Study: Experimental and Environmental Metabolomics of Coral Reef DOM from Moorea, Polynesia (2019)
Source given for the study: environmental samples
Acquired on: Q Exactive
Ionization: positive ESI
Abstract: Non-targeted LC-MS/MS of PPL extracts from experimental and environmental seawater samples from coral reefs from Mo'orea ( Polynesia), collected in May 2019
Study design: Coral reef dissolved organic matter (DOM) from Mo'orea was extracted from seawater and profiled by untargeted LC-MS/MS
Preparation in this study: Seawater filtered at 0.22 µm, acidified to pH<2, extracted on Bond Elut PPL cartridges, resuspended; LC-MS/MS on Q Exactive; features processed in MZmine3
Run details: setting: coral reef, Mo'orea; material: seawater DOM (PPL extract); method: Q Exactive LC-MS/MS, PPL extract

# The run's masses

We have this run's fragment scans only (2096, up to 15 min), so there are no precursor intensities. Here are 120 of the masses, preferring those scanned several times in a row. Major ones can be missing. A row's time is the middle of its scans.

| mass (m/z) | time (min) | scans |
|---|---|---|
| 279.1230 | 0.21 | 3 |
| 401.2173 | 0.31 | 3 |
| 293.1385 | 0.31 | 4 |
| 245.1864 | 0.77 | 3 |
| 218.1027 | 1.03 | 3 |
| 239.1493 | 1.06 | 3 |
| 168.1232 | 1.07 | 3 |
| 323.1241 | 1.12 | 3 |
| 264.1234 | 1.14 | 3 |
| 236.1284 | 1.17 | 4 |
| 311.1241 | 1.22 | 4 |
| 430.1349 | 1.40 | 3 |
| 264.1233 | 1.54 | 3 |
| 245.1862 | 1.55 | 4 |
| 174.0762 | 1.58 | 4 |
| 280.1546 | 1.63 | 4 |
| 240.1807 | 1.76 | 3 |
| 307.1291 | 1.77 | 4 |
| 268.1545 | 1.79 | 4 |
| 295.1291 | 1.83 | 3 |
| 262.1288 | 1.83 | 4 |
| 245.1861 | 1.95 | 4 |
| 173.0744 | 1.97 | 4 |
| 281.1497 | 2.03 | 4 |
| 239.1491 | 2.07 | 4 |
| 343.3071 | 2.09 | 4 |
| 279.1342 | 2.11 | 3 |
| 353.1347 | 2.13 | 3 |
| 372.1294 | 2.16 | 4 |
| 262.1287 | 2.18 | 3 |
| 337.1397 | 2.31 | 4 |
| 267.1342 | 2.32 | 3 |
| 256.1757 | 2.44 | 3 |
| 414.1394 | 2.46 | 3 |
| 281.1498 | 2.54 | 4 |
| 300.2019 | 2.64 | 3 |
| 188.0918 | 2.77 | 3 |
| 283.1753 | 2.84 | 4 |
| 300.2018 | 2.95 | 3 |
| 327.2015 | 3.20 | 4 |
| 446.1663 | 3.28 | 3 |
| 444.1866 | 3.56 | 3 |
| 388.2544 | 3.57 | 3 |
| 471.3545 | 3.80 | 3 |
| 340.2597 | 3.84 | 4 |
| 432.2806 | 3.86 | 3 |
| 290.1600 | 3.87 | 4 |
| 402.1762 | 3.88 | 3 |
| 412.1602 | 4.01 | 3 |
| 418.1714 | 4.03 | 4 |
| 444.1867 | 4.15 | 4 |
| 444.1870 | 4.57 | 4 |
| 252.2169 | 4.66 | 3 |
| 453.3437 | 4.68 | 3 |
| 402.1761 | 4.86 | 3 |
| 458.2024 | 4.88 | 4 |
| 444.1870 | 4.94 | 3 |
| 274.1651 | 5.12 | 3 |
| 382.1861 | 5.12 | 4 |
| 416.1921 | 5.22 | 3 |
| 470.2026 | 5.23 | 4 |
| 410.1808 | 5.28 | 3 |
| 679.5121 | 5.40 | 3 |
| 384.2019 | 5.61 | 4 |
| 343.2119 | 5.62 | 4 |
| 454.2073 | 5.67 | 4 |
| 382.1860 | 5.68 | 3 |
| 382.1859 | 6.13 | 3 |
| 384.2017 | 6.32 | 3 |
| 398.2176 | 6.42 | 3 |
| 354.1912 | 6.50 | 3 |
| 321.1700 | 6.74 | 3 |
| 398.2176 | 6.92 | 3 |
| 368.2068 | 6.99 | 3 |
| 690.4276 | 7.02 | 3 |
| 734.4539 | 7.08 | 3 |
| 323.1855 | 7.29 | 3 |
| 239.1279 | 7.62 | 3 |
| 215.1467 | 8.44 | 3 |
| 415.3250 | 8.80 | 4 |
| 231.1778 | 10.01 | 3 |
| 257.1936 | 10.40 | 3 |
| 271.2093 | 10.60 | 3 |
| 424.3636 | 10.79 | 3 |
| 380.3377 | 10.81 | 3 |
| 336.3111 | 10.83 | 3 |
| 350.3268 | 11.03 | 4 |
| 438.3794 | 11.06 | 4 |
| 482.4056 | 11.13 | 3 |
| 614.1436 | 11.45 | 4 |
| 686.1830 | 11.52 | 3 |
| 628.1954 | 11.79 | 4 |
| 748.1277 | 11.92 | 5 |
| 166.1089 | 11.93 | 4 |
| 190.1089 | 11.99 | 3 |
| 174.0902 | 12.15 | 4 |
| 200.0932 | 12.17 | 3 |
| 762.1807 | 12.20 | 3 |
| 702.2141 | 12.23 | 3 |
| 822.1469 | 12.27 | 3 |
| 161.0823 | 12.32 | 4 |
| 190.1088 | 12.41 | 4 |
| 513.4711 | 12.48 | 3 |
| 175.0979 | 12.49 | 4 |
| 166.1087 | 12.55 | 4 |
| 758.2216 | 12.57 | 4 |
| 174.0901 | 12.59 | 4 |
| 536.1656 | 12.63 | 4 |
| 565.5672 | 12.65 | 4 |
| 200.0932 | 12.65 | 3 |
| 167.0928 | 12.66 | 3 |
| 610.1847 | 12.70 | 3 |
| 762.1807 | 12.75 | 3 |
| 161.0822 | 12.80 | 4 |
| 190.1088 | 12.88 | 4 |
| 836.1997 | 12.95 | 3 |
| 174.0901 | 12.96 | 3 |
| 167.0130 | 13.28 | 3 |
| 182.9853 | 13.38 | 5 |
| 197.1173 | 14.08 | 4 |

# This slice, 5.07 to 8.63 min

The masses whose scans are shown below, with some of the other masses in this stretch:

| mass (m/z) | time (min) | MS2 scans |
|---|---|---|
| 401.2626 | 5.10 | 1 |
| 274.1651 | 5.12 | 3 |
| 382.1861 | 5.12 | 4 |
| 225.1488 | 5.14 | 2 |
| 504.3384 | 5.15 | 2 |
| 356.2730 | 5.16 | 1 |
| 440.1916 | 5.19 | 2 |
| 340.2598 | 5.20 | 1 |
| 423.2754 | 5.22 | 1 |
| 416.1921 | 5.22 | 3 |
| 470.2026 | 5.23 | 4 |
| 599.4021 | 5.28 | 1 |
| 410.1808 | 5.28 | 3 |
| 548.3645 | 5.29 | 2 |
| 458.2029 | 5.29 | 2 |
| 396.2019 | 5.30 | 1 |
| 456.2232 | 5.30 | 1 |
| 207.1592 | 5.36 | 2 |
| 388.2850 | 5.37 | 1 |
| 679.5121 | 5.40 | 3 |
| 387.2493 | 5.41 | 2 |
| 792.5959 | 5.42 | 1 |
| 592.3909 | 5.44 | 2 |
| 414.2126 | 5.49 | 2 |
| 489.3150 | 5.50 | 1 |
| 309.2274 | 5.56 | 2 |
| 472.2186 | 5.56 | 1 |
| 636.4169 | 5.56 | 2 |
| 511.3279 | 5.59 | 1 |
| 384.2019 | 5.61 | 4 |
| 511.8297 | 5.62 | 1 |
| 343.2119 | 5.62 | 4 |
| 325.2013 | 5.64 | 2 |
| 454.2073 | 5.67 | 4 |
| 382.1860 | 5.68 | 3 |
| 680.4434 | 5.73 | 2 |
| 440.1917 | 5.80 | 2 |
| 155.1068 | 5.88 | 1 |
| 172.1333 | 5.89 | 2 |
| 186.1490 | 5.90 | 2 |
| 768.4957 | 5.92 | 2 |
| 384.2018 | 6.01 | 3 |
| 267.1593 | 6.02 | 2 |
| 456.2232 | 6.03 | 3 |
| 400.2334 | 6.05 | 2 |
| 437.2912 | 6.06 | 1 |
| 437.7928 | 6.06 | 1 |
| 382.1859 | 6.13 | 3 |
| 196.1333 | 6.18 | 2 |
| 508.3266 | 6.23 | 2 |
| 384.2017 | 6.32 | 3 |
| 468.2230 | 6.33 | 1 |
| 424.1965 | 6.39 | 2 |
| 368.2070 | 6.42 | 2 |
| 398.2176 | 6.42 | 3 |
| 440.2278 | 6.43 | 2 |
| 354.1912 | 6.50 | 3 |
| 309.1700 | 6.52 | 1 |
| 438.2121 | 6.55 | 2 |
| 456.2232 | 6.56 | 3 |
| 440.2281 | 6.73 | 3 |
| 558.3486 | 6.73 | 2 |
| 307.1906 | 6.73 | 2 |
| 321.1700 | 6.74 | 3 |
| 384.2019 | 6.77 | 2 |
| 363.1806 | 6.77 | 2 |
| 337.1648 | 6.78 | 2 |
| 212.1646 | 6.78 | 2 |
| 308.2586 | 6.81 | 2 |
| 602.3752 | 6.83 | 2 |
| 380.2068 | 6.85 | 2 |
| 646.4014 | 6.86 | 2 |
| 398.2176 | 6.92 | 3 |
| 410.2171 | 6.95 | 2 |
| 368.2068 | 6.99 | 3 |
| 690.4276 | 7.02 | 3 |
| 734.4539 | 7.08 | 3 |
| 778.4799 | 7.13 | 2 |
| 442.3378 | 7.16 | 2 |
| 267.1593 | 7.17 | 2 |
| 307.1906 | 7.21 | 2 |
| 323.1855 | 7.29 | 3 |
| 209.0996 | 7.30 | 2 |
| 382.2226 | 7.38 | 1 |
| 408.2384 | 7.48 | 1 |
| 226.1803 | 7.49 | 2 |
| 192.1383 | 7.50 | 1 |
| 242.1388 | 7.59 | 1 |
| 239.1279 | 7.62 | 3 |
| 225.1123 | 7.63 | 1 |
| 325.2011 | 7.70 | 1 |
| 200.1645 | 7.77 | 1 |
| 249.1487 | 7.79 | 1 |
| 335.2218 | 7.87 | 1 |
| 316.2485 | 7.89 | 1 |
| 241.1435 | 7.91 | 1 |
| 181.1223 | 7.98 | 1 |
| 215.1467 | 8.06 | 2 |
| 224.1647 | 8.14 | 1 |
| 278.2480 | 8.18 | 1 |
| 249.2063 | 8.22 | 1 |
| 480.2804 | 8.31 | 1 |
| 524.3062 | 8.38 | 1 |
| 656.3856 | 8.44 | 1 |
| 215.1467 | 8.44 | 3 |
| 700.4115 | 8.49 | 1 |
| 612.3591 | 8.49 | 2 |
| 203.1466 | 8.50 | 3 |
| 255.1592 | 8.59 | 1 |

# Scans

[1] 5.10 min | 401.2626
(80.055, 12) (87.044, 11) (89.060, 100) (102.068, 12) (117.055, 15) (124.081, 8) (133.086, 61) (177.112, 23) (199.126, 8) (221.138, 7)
Fragments with one fitting formula: 133.086 C6H13O3+, 117.055 C5H9O3+, 89.060 C4H9O2+, 87.044 C4H7O2+. Possible markers: 133.086 (polyethylene glycol unit), 89.060 (polyethylene glycol unit). Formula: undetermined. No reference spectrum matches.

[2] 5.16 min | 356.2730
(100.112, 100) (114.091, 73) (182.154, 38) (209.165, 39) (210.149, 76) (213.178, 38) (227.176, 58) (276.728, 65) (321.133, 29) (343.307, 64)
Fragments with one fitting formula: 114.091 C6H12NO+, 100.112 C6H14N+. Formula: undetermined. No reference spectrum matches.

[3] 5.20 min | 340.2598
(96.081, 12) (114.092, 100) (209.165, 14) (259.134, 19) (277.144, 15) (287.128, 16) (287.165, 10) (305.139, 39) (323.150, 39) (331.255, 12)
Ion formula probably C18H34N3O3+. Another ion of the same compound would help confirm this. Some main peaks are unassigned, so the spectrum may be mixed.

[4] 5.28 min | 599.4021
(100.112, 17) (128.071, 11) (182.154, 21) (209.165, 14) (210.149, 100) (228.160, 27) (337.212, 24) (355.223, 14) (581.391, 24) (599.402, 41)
[M+H]+ of C30H54N4O8; a weak lead is O=C(O)CCCCCNC(=O)CCCCCNC(=O)CCCCCNC(=O)CCCCCNC(=O)CCCCC(=O)O or something close to it. Likely class: Fatty Acyls.
Annotated peaks: 599.402: C30H55N4O8+ precursor | 581.391: C30H53N4O7+ loss of H2O | 355.223: C18H31N2O5+ | 337.212: C18H29N2O4+ | 228.160: C12H22NO3+ | 210.149: C12H20NO2+ | 209.165: C12H21N2O+ | 182.154: C11H20NO+ | 128.071: C6H10NO2+ | 100.112: C6H14N+
Ranked candidates for C30H54N4O8 [M+H]+: O=C(O)CCCCCNC(=O)CCCCCNC(=O)CCCCCNC(=O)CCCCCNC(=O)CCCCC(=O)O 13% | not listed 87%

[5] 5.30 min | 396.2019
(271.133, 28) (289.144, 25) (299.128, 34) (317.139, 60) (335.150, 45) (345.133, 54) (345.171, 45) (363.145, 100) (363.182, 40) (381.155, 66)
Likely formula C20H26O7 ([M+NH4]+, ion C20H30NO7+).
Annotated peaks: 335.150: C18H23O6+ loss of C2H7NO | 317.139: C18H21O5+ | 299.128: C18H19O4+ | 289.144: C17H21O4+ loss of C3H9NO3 | 271.133: C17H19O3+

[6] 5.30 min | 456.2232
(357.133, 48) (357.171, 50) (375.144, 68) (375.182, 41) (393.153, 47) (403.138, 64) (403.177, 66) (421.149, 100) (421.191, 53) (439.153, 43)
Likely formula C22H30O9 ([M+NH4]+, ion C22H34NO9+).
Annotated peaks: 403.177: C22H27O7+ loss of 2 H2O + NH3 | 393.153: C20H25O8+ | 375.182: C21H27O6+ | 375.144: C20H23O7+ | 357.171: C21H25O5+ | 357.133: C20H21O6+

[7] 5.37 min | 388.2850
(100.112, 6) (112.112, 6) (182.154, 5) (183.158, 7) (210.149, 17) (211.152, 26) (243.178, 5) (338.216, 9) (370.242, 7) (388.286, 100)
Ion formula probably C24H38NO3+. The call may need more than this one scan.

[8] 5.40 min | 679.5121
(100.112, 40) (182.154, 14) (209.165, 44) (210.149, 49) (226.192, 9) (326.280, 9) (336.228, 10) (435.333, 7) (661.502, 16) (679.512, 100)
[M+H]+ of C36H66N6O6; a weak lead is O=C1CCCCC(=O)NCCCCCCNC(=O)CCCCC(=O)NCCCCCCNC(=O)CCCCC(=O)NCCCCCCN1 or something close to it. Likely class: Lactams.
Annotated peaks: 679.512: C36H67N6O6+ precursor | 661.502: C36H65N6O5+ loss of H2O | 435.333: C24H43N4O3+ | 336.228: C18H30N3O3+ | 326.280: C18H36N3O2+ | 226.192: C12H24N3O+ | 210.149: C12H20NO2+ | 209.165: C12H21N2O+ | 182.154: C11H20NO+ | 100.112: C6H14N+
Ranked candidates for C36H66N6O6 [M+H]+: O=C1CCCCC(=O)NCCCCCCNC(=O)CCCCC(=O)NCCCCCCNC(=O)CCCCC(=O)NCCCCCCN1 35% | not listed 65%

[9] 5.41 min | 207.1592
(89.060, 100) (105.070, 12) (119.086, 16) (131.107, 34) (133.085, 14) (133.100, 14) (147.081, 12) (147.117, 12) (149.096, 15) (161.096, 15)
Likely Triethylene glycol monobutyl ether, CCCCOCCOCCOCCO or a close isomer (C10H22O4, [M+H]+). Likely class: Organooxygen compounds.
Annotated peaks: 133.085: C6H13O3+ loss of C4H10O | 131.107: C7H15O2+ loss of C3H8O2 | 119.086: C9H11+ | 105.070: C8H9+ | 89.060: C4H9O2+ loss of C6H14O2
Ranked candidates for C10H22O4 [M+H]+: Triethylene glycol monobutyl ether, CCCCOCCOCCOCCO 18% | not listed 82%

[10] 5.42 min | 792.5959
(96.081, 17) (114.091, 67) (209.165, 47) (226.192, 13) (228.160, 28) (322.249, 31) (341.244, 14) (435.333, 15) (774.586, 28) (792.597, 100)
Precursor loses H2O to 774.586. Fragments with one fitting formula: 114.091 C6H12NO+, 96.081 C6H10N+. Formula: undetermined. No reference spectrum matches.

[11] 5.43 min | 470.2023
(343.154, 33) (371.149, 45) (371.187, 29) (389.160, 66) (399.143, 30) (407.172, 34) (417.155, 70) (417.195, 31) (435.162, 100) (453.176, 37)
Ion formula C22H32NO10+; adduct and structure open.
Annotated peaks: 453.176: C22H29O10+ loss of NH3 | 417.155: C22H25O8+ loss of 2 H2O + NH3 | 407.172: C21H27O8+ loss of CH5NO2 | 399.143: C22H23O7+ | 389.160: C21H25O7+ | 371.149: C21H23O6+ | 343.154: C20H23O5+

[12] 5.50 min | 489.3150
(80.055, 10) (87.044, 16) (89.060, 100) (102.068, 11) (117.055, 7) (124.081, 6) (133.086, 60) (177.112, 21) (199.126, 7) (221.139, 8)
Fragments with one fitting formula: 133.086 C6H13O3+, 117.055 C5H9O3+, 89.060 C4H9O2+, 87.044 C4H7O2+. Possible markers: 133.086 (polyethylene glycol unit), 89.060 (polyethylene glycol unit). Formula: undetermined. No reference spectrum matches.

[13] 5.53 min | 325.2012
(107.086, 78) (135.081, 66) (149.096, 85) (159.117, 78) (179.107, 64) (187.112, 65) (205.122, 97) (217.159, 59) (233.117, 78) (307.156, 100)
Likely formula C18H28O5 ([M+H]+, ion C18H29O5+).
Annotated peaks: 217.159: C15H21O+ loss of C3H8O4 | 205.122: C13H17O2+ loss of C5H12O3 | 179.107: C11H15O2+ loss of C7H14O3 | 159.117: C12H15+ loss of C6H14O5 | 149.096: C10H13O+ loss of C8H16O4 | 135.081: C9H11O+ loss of C9H18O4 | 107.086: C8H11+

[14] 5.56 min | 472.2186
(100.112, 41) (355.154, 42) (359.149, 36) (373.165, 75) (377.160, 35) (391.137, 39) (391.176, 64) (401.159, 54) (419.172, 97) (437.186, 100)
Ion formula C22H34NO10+; adduct and structure open.
Annotated peaks: 419.172: C22H27O8+ loss of 2 H2O + NH3 | 401.159: C22H25O7+ | 391.176: C21H27O7+ | 391.137: C20H23O8+ | 377.160: C20H25O7+ | 373.165: C21H25O6+ | 359.149: C20H23O6+ | 355.154: C21H23O5+

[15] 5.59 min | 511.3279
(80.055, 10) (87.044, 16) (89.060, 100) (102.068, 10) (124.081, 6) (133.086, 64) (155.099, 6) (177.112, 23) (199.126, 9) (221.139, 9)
Fragments with one fitting formula: 133.086 C6H13O3+, 89.060 C4H9O2+, 87.044 C4H7O2+. Possible markers: 133.086 (polyethylene glycol unit), 89.060 (polyethylene glycol unit). Candidate ion formulas, none certain: C28H47O8+, score 0.39. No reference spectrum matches.

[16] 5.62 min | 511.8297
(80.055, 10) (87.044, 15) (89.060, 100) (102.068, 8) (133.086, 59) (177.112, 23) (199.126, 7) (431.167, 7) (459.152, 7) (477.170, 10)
Fragments with one fitting formula: 133.086 C6H13O3+, 89.060 C4H9O2+, 87.044 C4H7O2+. Possible markers: 133.086 (polyethylene glycol unit), 89.060 (polyethylene glycol unit). Formula: undetermined. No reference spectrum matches.

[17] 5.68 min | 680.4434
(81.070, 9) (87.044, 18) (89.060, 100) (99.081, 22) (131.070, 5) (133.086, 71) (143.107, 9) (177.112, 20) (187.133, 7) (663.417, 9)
[M+NH4]+ of C30H62O15; a weak lead is OCCOCCOCCOCCOCCOCCOCCCCOCCOCCOCCOCCOCCOCCOCCO or something close to it. Likely class: Organooxygen compounds.
Annotated peaks: 663.417: C30H63O15+ loss of NH3 | 187.133: C10H19O3+ | 177.112: C8H17O4+ | 143.107: C8H15O2+ | 133.086: C6H13O3+ | 131.070: C6H11O3+ | 99.081: C6H11O+ | 89.060: C4H9O2+ | 87.044: C4H7O2+ | 81.070: C6H9+

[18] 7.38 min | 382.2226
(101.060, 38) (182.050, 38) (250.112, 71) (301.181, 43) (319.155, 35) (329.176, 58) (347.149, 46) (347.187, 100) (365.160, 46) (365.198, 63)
Likely formula C20H28O6 ([M+NH4]+, ion C20H32NO6+).
Annotated peaks: 347.187: C20H27O5+ loss of H2O + NH3 | 329.176: C20H25O4+ loss of 2 H2O + NH3 | 319.155: C18H23O5+ | 301.181: C19H25O3+ | 101.060: C5H9O2+

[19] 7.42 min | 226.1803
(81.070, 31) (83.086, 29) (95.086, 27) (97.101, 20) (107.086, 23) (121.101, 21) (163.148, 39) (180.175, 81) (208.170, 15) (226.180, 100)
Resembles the [M+H-H2O]+ spectrum of Brassylic acid (O=C(O)CCCCCCCCCCCC(=O)O, m/z 227.1642); the precursor differs by +HN -O. 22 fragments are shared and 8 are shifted. That gives C13H24NO2+. Most simply O replaced by NH (such as acid to amide), position undetermined. The link is tentative.
Annotated peaks: 226.180: C13H24NO2+ precursor | 208.170: C13H22NO+ loss of H2O | 180.175: C12H22N+ loss of CH2O2 | 163.148: C12H19+ loss of CH5NO2 | 121.101: C9H13+ loss of C4H11NO2 | 107.086: C8H11+ loss of C5H13NO2 | 97.101: C7H13+ loss of C6H11NO2 | 95.086: C7H11+ loss of C6H13NO2 | 83.086: C6H11+ loss of C7H13NO2 | 81.070: C6H9+ loss of C7H15NO2

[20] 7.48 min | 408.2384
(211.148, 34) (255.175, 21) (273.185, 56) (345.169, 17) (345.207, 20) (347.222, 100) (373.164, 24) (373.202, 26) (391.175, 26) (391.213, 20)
Likely formula C22H30O6 ([M+NH4]+, ion C22H34NO6+).
Annotated peaks: 391.213: C22H31O6+ loss of NH3 | 373.202: C22H29O5+ loss of H2O + NH3 | 347.222: C21H31O4+ loss of CH3NO2 | 345.207: C21H29O4+ loss of CH5NO2 | 345.169: C20H25O5+ | 273.185: C18H25O2+ loss of C4H9NO4 | 255.175: C18H23O+ loss of C4H11NO5 | 211.148: C16H19+ loss of C6H15NO6

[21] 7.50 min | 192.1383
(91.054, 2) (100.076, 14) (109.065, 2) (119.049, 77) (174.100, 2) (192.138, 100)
DEET, CCN(CC)C(=O)c1cccc(C)c1; C12H17NO, [M+H]+. No standard was run. Likely class: Benzene and substituted derivatives.
Annotated peaks: 192.138: C12H18NO+ precursor | 119.049: C8H7O+ (*C(=O)c1cccc(C)c1) | 100.076: C5H10NO+ (*C(=O)N(CC)CC)
Ranked candidates for C12H17NO [M+H]+: DEET, CCN(CC)C(=O)c1cccc(C)c1 94% | not listed 6%

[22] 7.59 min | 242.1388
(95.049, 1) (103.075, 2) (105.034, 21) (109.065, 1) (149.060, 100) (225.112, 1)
Ion formula C12H20NO4+; adduct and structure open. Likely class: Benzene and substituted derivatives.
Annotated peaks: 149.060: C9H9O2+ | 105.034: C7H5O+

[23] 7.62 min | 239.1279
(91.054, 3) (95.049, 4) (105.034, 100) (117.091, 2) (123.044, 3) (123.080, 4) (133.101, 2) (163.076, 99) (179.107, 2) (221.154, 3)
Likely formula C13H18O4 ([M+H]+, ion C13H19O4+). Likely class: Benzene and substituted derivatives.
Annotated peaks: 163.076: C10H11O2+ loss of C3H8O2 | 105.034: C7H5O+ loss of C6H14O3

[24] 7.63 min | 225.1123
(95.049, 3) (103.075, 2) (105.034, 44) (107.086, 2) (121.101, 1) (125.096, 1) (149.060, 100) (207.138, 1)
Likely formula C12H16O4 ([M+H]+, ion C12H17O4+). Likely class: Benzene and substituted derivatives.
Annotated peaks: 149.060: C9H9O2+ loss of C3H8O2 | 105.034: C7H5O+ loss of C5H12O3
Ranked candidates for C12H16O4 [M+H]+: 2-(2-methoxyethoxy)ethyl benzoate, COCCOCCOC(=O)c1ccccc1 48% | not listed 52%

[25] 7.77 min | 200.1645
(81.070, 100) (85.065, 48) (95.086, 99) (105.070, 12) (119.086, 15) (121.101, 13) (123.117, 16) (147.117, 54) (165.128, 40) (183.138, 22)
Ion formula C11H22NO2+; adduct and structure open.
Annotated peaks: 183.138: C11H19O2+ loss of NH3 | 165.128: C11H17O+ loss of H2O + NH3 | 147.117: C11H15+ loss of 2 H2O + NH3 | 123.117: C9H15+ loss of C2H7NO2 | 121.101: C9H13+ | 119.086: C9H11+ | 105.070: C8H9+ | 95.086: C7H11+ loss of C4H11NO2 | 85.065: C5H9O+ loss of C6H13NO | 81.070: C6H9+ loss of C5H13NO2

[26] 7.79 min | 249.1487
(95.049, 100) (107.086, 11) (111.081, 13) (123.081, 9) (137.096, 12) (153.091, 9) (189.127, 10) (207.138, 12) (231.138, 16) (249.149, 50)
Ion formula C15H21O3+; adduct and structure open.
Annotated peaks: 249.149: C15H21O3+ precursor | 231.138: C15H19O2+ loss of H2O | 207.138: C13H19O2+ loss of C2H2O | 189.127: C13H17O+ loss of C2H4O2 | 153.091: C9H13O2+ loss of C6H8O | 137.096: C9H13O+ loss of C6H8O2 | 123.081: C8H11O+ loss of C7H10O2 | 111.081: C7H11O+ loss of C8H10O2 | 107.086: C8H11+ loss of C7H10O3 | 95.049: C6H7O+ loss of C9H14O2

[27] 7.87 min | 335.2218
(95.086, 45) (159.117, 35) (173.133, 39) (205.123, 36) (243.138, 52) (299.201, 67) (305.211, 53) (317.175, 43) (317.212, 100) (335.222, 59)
Ion formula C20H31O4+; adduct and structure open.
Annotated peaks: 335.222: C20H31O4+ precursor | 317.212: C20H29O3+ loss of H2O | 305.211: C19H29O3+ loss of CH2O | 299.201: C20H27O2+ loss of 2 H2O | 205.123: C13H17O2+ loss of C7H14O2 | 173.133: C13H17+ loss of C7H14O4 | 159.117: C12H15+ loss of C8H16O4 | 95.086: C7H11+

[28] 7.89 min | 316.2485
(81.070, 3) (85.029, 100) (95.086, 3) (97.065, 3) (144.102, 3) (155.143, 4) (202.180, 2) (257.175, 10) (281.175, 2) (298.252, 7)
Level 3: CAR 10:0 | C17H33NO4 | [M+H]+. Branching and the place of the chain on the backbone are not determined.
Annotated peaks: 257.175: C14H25O4+ loss of C3H9N | 155.143: C10H19O+ loss of C7H15NO3 | 85.029: C4H5O2+

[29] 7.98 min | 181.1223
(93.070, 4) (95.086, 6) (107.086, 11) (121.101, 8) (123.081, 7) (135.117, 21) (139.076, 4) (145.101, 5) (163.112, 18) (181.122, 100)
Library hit: Dihydroactinidiolide; C11H16O2; [M+H]+; CC1(C)CCCC2(C)OC(=O)C=C12. Class: Organoheterocyclic compounds / Benzofurans.
Annotated peaks: 181.122: C11H17O2+ precursor | 163.112: C11H15O+ loss of H2O | 145.101: C11H13+ loss of 2 H2O | 139.076: C8H11O2+ loss of C3H6 | 135.117: C10H15+ loss of CH2O2 | 123.081: C8H11O+ loss of C3H6O | 121.101: C9H13+ loss of C2H4O2 | 107.086: C8H11+ loss of C3H6O2 | 95.086: C7H11+ loss of C4H6O2 | 93.070: C7H9+ loss of C4H8O2

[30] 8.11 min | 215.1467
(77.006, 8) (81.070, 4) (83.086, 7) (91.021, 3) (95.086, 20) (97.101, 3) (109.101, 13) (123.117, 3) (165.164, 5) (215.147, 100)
Likely formula C12H22OS ([M+H]+, ion C12H23OS+).
Annotated peaks: 215.147: C12H23OS+ precursor | 165.164: C12H21+ loss of H2OS | 123.117: C9H15+ loss of C3H8OS | 109.101: C8H13+ loss of C4H10OS | 97.101: C7H13+ loss of C5H10OS | 95.086: C7H11+ loss of C5H12OS | 91.021: C3H7OS+ loss of C9H16 | 83.086: C6H11+ loss of C6H12OS | 81.070: C6H9+ loss of C6H14OS | 77.006: C2H5OS+ loss of C10H18

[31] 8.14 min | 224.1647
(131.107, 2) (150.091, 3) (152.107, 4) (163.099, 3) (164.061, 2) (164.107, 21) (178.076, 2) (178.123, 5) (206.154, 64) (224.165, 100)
Likely formula C13H21NO2 ([M+H]+, ion C13H22NO2+).
Annotated peaks: 224.165: C13H22NO2+ precursor | 206.154: C13H20NO+ loss of H2O | 178.123: C11H16NO+ loss of C2H6O | 164.107: C10H14NO+ loss of C3H8O | 152.107: C9H14NO+ loss of C4H8O | 150.091: C9H12NO+ loss of C4H10O

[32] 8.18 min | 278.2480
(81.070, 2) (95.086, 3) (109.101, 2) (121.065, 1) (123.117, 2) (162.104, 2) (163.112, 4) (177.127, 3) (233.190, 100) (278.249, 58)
Ion formula C18H32NO+; adduct and structure open. Likely class: Benzene and substituted derivatives.
Annotated peaks: 278.249: C18H32NO+ precursor | 233.190: C16H25O+ loss of C2H7N

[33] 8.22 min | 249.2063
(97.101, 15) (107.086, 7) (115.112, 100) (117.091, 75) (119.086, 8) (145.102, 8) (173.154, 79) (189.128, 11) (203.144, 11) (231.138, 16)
Likely formula C13H28O4 ([M+H]+, ion C13H29O4+). Likely class: Organooxygen compounds.
Annotated peaks: 173.154: C10H21O2+ loss of C3H8O2 | 119.086: C9H11+ | 117.091: C6H13O2+ loss of C7H16O2 | 115.112: C7H15O+ loss of C6H14O3 | 107.086: C8H11+ | 97.101: C7H13+

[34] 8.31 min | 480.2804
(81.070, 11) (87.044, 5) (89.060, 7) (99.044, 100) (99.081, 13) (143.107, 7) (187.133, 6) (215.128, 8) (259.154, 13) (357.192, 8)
Likely formula C22H38O10 ([M+NH4]+, ion C22H42NO10+).
Annotated peaks: 259.154: C13H23O5+ | 215.128: C11H19O4+ | 187.133: C10H19O3+ | 143.107: C8H15O2+ | 99.081: C6H11O+ | 99.044: C5H7O2+ | 89.060: C4H9O2+ | 87.044: C4H7O2+ | 81.070: C6H9+

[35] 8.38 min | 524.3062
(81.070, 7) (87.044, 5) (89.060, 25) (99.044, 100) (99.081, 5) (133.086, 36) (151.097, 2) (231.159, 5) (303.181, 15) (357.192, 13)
Likely formula C24H42O11 ([M+NH4]+, ion C24H46NO11+). Likely class: Organooxygen compounds.
Annotated peaks: 303.181: C15H27O6+ | 231.159: C12H23O4+ | 133.086: C6H13O3+ | 99.081: C6H11O+ | 99.044: C5H7O2+ | 89.060: C4H9O2+ | 87.044: C4H7O2+ | 81.070: C6H9+

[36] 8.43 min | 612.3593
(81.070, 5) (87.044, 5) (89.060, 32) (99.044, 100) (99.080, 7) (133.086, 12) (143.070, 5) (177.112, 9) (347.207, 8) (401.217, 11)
Likely formula C28H50O13 ([M+NH4]+, ion C28H54NO13+). Likely class: Carboxylic acids and derivatives.
Annotated peaks: 347.207: C17H31O7+ | 177.112: C8H17O4+ | 143.070: C7H11O3+ | 133.086: C6H13O3+ | 99.080: C6H11O+ | 99.044: C5H7O2+ | 89.060: C4H9O2+ | 87.044: C4H7O2+ | 81.070: C6H9+

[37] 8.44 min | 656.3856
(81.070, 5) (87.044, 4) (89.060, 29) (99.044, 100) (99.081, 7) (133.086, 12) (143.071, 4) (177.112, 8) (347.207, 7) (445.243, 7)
Likely formula C30H54O14 ([M+NH4]+, ion C30H58NO14+). Likely class: Carboxylic acids and derivatives.
Annotated peaks: 347.207: C17H31O7+ | 177.112: C8H17O4+ | 133.086: C6H13O3+ | 99.081: C6H11O+ | 99.044: C5H7O2+ | 89.060: C4H9O2+ | 87.044: C4H7O2+ | 81.070: C6H9+

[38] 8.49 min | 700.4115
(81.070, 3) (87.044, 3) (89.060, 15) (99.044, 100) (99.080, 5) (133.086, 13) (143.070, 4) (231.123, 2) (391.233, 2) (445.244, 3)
Likely formula C32H58O15 ([M+NH4]+, ion C32H62NO15+). Likely class: Carboxylic acids and derivatives.
Annotated peaks: 133.086: C6H13O3+ | 99.080: C6H11O+ | 99.044: C5H7O2+ | 89.060: C4H9O2+

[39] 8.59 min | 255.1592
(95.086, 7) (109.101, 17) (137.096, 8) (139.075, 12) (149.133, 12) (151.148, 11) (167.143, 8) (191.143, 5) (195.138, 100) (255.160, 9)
Ion formula C14H23O4+; adduct and structure open.
Annotated peaks: 255.160: C14H23O4+ precursor | 195.138: C12H19O2+ loss of C2H4O2 | 191.143: C13H19O+ loss of CH2O2 + H2O | 167.143: C11H19O+ loss of C3H4O3 | 151.148: C11H19+ loss of C3H4O4 | 149.133: C11H17+ loss of C3H6O4 | 139.075: C8H11O2+ loss of C6H12O2 | 137.096: C9H13O+ loss of C5H10O3 | 109.101: C8H13+ loss of C6H10O4 | 95.086: C7H11+ loss of C7H12O4

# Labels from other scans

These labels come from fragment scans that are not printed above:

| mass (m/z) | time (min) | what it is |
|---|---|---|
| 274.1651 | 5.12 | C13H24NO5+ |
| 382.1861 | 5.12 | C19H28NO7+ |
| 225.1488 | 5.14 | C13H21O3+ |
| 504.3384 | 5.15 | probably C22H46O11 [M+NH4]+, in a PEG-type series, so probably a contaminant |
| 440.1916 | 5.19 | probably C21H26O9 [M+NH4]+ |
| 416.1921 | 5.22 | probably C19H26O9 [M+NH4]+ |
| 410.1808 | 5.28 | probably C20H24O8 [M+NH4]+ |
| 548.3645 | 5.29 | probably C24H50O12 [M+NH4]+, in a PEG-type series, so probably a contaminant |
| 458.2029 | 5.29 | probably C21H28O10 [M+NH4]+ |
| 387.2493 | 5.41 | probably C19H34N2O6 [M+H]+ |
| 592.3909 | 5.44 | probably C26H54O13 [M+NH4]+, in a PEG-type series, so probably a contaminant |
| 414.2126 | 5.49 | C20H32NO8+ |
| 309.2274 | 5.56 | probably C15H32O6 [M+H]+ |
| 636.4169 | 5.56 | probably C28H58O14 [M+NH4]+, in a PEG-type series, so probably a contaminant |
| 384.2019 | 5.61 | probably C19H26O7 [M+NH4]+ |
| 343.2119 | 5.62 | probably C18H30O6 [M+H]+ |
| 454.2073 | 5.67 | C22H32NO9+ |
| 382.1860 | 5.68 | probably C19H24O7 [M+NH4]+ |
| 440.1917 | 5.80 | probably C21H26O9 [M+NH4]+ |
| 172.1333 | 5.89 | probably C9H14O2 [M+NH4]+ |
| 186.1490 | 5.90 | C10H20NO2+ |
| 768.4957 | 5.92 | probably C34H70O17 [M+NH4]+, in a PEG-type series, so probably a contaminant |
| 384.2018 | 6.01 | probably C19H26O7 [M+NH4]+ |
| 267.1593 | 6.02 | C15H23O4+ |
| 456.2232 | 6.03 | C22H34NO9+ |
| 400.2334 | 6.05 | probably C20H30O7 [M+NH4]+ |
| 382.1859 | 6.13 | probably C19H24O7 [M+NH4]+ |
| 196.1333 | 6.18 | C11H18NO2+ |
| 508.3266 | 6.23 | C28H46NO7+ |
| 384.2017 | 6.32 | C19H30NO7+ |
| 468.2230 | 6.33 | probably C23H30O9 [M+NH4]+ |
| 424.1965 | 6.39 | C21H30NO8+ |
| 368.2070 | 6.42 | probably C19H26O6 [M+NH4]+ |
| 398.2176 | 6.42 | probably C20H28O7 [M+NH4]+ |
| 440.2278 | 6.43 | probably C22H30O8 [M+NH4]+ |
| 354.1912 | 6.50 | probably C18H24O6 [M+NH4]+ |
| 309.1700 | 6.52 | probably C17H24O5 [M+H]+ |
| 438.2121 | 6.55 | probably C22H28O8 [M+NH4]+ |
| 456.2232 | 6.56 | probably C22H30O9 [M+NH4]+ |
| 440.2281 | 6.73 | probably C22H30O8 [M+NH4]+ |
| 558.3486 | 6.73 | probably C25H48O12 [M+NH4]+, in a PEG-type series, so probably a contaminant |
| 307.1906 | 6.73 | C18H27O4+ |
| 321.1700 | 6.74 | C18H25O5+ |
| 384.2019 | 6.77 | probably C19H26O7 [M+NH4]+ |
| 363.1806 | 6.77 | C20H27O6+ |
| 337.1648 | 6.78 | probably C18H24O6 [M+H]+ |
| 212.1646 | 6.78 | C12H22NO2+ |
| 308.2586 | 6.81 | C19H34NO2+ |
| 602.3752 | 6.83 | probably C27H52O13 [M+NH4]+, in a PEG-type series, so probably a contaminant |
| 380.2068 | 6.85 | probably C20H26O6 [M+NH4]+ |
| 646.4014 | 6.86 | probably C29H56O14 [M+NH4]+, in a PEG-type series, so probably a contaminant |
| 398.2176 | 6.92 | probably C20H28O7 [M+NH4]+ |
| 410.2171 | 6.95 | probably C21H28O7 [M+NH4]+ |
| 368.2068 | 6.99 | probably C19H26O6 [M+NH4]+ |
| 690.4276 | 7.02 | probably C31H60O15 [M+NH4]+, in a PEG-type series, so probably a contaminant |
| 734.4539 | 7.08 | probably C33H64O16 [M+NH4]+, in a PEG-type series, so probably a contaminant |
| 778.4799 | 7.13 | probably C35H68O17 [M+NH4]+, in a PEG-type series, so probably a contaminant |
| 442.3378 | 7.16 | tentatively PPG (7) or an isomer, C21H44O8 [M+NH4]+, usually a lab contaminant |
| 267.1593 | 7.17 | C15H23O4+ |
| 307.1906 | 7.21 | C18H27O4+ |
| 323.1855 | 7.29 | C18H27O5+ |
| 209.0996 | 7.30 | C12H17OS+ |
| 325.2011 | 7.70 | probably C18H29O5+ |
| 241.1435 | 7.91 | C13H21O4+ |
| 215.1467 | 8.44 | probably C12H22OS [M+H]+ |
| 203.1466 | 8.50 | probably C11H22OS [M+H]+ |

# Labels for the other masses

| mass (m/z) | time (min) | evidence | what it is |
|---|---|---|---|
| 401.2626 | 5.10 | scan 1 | unassigned |
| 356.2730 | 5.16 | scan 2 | unassigned |
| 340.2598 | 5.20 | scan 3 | tentatively C18H34N3O3+ (the spectrum may be mixed) |
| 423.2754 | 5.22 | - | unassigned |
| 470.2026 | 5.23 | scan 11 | C22H32NO10+ |
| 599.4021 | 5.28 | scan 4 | tentatively O=C(O)CCCCCNC(=O)CCCCCNC(=O)CCCCCNC(=O)CCCCCNC(=O)CCCCC(=O)O or an isomer, C30H54N4O8 [M+H]+, usually a lab contaminant |
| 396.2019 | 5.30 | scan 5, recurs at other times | probably C20H26O7 [M+NH4]+ (perhaps background, or a peak's tail) |
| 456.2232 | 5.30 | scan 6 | probably C22H30O9 [M+NH4]+ |
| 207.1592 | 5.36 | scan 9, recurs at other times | likely Triethylene glycol monobutyl ether or an isomer, C10H22O4 [M+H]+, usually a lab contaminant (perhaps background, or a peak's tail) |
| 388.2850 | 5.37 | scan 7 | tentatively C24H38NO3+ |
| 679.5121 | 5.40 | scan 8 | tentatively O=C1CCCCC(=O)NCCCCCCNC(=O)CCCCC(=O)NCCCCCCNC(=O)CCCCC(=O)NCCCCCCN1 or an isomer, C36H66N6O6 [M+H]+, usually a lab contaminant |
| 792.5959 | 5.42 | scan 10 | unassigned |
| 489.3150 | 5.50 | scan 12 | unassigned |
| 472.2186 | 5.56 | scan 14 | C22H34NO10+ |
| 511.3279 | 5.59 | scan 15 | unassigned |
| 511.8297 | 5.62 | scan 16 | unassigned |
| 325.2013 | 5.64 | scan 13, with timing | probably [M+H-H2O]+ of the molecule that gives 343.2119 (C18H30O6) |
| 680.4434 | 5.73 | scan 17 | tentatively OCCOCCOCCOCCOCCOCCOCCCCOCCOCCOCCOCCOCCOCCOCCO or an isomer, C30H62O15 [M+NH4]+, usually a lab contaminant |
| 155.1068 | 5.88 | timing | probably [M+H]+ of the molecule that gives 172.1333 (C9H14O2) |
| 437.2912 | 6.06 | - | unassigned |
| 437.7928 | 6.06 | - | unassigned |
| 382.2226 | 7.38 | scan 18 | probably C20H28O6 [M+NH4]+ |
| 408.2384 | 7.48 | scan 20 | probably C22H30O6 [M+NH4]+ |
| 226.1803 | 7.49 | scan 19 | C13H24NO2+ |
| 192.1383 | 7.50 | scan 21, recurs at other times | DEET, C12H17NO [M+H]+ (perhaps background, or a peak's tail) |
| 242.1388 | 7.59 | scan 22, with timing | probably [M+NH4]+ of the molecule that gives 225.1123 (C12H16O4) |
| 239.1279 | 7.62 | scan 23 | probably C13H18O4 [M+H]+ |
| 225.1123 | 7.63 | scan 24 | probably C12H16O4 [M+H]+ |
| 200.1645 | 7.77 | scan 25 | C11H22NO2+ |
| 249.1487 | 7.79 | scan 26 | C15H21O3+ |
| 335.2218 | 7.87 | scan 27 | C20H31O4+ |
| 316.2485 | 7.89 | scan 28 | CAR 10:0, C17H33NO4 [M+H]+ |
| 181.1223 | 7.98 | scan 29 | putatively Dihydroactinidiolide, C11H16O2 [M+H]+ |
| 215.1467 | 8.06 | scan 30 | probably C12H22OS [M+H]+ |
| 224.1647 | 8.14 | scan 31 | probably C13H21NO2 [M+H]+ |
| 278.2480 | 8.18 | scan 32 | C18H32NO+ |
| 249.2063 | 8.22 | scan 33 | probably C13H28O4 [M+H]+ |
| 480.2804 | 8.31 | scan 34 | probably C22H38O10 [M+NH4]+ |
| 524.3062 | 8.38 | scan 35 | probably C24H42O11 [M+NH4]+ |
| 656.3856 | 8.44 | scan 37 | probably C30H54O14 [M+NH4]+ |
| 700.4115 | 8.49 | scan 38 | probably C32H58O15 [M+NH4]+ |
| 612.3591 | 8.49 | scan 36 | probably C28H50O13 [M+NH4]+ |
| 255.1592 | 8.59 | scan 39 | C14H23O4+ |

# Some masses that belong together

- At 5.62 min, 2 masses probably come from one molecule, C18H30O6: 343.2119 [M+H]+ and 325.2013 [M+H-H2O]+.
- At 5.89 min, 2 masses probably come from one molecule, C9H14O2: 172.1333 [M+NH4]+ and 155.1068 [M+H]+.
- At 7.63 min, 2 masses probably come from one molecule, C12H16O4: 225.1123 [M+H]+ and 242.1388 [M+NH4]+.